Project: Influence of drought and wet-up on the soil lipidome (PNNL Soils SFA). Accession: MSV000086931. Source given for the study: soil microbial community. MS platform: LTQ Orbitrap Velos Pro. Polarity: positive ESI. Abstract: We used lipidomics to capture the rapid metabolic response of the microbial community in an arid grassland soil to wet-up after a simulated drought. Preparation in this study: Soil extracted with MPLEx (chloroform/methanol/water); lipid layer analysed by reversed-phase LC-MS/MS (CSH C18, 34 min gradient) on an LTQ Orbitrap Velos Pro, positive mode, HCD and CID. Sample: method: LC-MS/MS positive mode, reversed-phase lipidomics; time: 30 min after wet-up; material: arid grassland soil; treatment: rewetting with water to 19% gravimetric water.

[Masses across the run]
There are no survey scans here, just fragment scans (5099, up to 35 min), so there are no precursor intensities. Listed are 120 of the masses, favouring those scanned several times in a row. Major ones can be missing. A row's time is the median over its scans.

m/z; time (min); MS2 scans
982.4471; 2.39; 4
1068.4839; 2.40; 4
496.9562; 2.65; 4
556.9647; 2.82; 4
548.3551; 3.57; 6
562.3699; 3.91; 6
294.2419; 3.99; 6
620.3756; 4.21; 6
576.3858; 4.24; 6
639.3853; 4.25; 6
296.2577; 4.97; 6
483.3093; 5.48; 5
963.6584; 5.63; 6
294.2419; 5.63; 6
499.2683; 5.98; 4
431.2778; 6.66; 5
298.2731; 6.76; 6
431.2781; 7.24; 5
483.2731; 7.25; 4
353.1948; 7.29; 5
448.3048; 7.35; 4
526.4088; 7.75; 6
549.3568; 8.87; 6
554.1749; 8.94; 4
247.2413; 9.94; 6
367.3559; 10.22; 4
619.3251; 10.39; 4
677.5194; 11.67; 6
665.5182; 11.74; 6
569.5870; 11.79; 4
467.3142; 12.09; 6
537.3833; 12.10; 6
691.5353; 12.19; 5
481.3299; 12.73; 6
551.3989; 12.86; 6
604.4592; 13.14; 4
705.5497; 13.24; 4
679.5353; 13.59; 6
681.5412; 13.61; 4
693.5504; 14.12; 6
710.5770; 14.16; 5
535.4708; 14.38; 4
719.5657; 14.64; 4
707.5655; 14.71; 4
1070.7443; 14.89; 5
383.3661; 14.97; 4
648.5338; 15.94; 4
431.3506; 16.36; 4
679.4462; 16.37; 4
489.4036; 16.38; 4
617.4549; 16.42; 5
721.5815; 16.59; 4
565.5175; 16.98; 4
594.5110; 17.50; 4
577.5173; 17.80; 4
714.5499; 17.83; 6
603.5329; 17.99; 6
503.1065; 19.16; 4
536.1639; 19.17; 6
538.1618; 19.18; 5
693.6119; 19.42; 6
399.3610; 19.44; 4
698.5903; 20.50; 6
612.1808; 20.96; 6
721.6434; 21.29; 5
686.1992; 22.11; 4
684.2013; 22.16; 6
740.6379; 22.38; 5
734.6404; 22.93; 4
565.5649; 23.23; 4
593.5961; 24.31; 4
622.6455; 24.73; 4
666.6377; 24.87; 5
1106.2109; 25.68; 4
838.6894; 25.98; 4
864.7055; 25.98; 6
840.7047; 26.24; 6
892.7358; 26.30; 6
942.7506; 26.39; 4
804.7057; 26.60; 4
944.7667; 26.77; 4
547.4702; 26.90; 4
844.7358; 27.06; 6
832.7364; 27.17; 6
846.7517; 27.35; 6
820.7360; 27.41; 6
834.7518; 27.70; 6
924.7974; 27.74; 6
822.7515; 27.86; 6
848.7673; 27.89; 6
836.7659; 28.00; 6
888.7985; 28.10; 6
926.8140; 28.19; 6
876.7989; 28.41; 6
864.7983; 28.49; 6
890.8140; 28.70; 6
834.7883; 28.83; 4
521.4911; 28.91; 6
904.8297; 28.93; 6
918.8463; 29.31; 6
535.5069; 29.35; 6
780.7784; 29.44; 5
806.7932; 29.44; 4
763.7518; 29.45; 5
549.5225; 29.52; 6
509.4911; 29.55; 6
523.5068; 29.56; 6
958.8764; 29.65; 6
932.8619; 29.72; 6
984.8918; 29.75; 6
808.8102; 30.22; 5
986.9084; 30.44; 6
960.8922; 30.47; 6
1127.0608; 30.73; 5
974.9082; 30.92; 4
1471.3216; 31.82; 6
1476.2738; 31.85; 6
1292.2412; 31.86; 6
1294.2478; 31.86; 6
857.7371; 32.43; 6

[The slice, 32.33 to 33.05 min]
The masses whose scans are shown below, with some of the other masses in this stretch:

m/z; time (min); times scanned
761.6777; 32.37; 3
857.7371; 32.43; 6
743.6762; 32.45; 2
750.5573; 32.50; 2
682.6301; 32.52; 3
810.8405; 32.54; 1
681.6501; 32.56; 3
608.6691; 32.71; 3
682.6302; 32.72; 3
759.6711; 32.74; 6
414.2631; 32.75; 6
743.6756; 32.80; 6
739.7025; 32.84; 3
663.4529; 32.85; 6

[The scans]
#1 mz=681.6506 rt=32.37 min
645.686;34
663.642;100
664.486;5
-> Ion formula probably C42H85N2O4+. A better scan would help confirm this.

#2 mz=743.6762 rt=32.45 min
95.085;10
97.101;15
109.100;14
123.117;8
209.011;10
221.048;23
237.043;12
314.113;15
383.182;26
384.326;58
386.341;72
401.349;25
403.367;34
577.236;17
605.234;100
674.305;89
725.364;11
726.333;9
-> Ion formula probably C49H88N2NaO+. A better scan would help confirm this.

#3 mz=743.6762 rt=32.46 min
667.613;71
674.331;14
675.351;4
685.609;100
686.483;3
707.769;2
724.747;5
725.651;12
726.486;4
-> Ion formula probably C49H88N2NaO+. A better scan would help confirm this.

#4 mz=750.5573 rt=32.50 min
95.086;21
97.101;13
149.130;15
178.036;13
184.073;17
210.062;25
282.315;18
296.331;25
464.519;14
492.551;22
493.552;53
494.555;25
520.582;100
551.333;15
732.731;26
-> Low-mass fragments fit 97.101 C7H13+, 95.086 C7H11+.

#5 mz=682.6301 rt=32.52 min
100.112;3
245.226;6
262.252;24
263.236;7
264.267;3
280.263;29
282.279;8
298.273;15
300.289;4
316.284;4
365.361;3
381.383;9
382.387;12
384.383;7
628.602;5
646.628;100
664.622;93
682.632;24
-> Ion formula probably C42H84NO5+. Class: Sphingolipids.

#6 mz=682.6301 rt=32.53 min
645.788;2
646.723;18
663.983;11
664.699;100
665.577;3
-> Ion formula probably C42H84NO5+. A better scan would help confirm this. Some main peaks are unassigned, so the spectrum may be mixed.

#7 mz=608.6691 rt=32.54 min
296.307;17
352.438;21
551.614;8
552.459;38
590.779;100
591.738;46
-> Likely inorganic or metal-containing ion. A better scan would help confirm this.

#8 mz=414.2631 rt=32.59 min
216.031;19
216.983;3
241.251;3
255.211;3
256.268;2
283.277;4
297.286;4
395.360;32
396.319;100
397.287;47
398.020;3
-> Ion formula probably C25H36NO4+. A better scan would help confirm this. Some main peaks are unassigned, so the spectrum may be mixed.

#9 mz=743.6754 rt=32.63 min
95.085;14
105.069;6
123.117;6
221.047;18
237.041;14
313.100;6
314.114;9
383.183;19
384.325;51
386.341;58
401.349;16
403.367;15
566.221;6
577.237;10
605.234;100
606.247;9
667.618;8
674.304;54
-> Ion formula probably C49H88N2NaO+. A better scan would help confirm this.

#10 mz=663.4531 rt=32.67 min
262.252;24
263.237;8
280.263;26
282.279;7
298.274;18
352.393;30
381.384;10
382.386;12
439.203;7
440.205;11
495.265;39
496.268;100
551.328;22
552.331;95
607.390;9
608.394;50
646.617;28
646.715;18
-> Composition C42H64O4P+; not identified further. Some main peaks are unassigned, so the spectrum may be mixed.

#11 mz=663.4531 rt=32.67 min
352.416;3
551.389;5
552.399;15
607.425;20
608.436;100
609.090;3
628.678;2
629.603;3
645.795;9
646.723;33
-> [M+H]+ of C42H63O4P, probably Tris(2,4-di-tert-butylphenyl)phosphate, CC(C)(C)c1ccc(OP(=O)(Oc2ccc(C(C)(C)C)cc2C(C)(C)C)Oc2ccc(C(C)(C)C)cc2C(C)(C)C)c(C(C)(C)C)c1. Class: Organic phosphoric acids and derivatives. A better scan would help confirm this.
Ranked candidates for C42H63O4P [M+H]+:
  Tris(2,4-di-tert-butylphenyl)phosphate, CC(C)(C)c1ccc(OP(=O)(Oc2ccc(C(C)(C)C)cc2C(C)(C)C)Oc2ccc(C(C)(C)C)cc2C(C)(C)C)c(C(C)(C)C)c1: 0.77
  none of these: 0.23

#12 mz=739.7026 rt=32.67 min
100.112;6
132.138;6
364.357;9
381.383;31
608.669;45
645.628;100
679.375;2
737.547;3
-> Candidate ion formulas, none certain: C49H91N2O2+, score 0.49. Low-mass fragments fit 132.138 C7H18NO+, 100.112 C6H14N+.

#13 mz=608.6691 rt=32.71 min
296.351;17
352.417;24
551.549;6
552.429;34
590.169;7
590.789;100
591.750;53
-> Likely inorganic or metal-containing ion. A better scan would help confirm this.

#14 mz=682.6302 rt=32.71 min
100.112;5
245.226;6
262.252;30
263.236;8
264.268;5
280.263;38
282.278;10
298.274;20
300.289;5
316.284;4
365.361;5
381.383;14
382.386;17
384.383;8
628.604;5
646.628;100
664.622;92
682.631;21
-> Ion formula probably C42H84NO5+. Class: Sphingolipids.

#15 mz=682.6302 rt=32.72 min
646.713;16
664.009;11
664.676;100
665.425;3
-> Ion formula probably C42H84NO5+. Some main peaks are unassigned, so the spectrum may be mixed.

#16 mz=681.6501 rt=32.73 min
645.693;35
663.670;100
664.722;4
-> Likely inorganic or metal-containing ion.

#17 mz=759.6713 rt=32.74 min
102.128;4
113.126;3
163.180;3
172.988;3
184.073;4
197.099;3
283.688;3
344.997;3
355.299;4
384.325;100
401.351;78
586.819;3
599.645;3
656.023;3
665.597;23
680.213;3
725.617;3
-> Candidate ion formulas, none certain: C44H92N2O5P+, score 0.26.

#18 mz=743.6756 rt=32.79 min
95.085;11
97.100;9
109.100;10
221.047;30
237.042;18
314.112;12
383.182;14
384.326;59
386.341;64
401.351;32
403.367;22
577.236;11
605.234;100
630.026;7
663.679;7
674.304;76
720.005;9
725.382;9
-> Low-mass fragments fit 109.100 C8H13+, 97.100 C7H13+, 95.085 C7H11+.

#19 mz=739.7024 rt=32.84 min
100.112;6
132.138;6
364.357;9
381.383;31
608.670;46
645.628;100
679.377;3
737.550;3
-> Candidate ion formulas, none certain: C49H91N2O2+, score 0.44. Low-mass fragments fit 132.138 C7H18NO+, 100.112 C6H14N+.

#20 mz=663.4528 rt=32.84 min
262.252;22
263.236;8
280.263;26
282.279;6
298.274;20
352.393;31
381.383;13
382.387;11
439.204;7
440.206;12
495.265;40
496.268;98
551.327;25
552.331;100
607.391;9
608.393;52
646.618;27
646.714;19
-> Composition C42H64O4P+; not identified further. Some main peaks are unassigned, so the spectrum may be mixed.

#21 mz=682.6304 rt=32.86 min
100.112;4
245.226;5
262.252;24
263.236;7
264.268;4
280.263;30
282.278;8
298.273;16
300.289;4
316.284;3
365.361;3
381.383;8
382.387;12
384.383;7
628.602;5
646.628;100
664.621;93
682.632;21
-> Ion formula probably C42H84NO5+. Class: Sphingolipids.

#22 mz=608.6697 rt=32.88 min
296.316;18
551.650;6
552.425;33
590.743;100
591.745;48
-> Likely inorganic or metal-containing ion.

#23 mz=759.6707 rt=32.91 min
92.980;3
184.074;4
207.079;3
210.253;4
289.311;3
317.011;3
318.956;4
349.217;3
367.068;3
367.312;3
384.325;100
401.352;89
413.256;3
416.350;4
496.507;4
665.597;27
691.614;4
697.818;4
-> Candidate ion formulas, none certain: C44H92N2O5P+, score 0.12.

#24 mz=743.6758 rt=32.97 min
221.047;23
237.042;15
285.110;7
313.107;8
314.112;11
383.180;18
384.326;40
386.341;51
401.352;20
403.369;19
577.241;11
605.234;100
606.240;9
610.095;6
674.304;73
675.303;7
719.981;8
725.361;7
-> No confident match or formula.

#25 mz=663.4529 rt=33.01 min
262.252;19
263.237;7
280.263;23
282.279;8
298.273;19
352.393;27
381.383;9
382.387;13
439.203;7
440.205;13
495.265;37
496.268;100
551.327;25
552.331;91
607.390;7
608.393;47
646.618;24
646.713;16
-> Assigned product ions: 551.327 C34H48O4P+, 495.265 C30H40O4P+. Composition C42H64O4P+; not identified further. Some main peaks are unassigned, so the spectrum may be mixed.

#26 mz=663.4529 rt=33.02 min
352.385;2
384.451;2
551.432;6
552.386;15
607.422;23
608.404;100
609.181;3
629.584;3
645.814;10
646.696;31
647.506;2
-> Composition C42H64O4P+; not identified further. A better scan would help confirm this.

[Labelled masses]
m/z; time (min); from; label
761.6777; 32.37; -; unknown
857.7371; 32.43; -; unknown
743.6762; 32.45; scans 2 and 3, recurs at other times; tentatively C49H88N2NaO+ (perhaps background, or a peak's tail)
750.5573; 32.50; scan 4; unknown
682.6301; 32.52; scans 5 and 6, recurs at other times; tentatively C42H84NO5+ (perhaps background, or a peak's tail)
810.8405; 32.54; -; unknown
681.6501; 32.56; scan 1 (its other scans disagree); tentatively C42H85N2O4+
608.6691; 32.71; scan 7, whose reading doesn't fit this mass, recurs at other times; unknown (perhaps background, or a peak's tail)
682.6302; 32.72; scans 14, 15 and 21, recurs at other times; tentatively C42H84NO5+ (perhaps background, or a peak's tail)
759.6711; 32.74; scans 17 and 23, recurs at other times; unknown (perhaps background, or a peak's tail)
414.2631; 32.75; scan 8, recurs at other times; tentatively C25H36NO4+ (the spectrum may be mixed) (perhaps background, or a peak's tail)
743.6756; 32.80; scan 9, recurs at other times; tentatively C49H88N2NaO+ (perhaps background, or a peak's tail)
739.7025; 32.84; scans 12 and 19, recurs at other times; unknown (perhaps background, or a peak's tail)
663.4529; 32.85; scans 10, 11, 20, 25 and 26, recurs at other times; likely Tris(2,4-di-tert-butylphenyl)phosphate, C42H63O4P [M+H]+, usually a lab contaminant (perhaps background, or a peak's tail)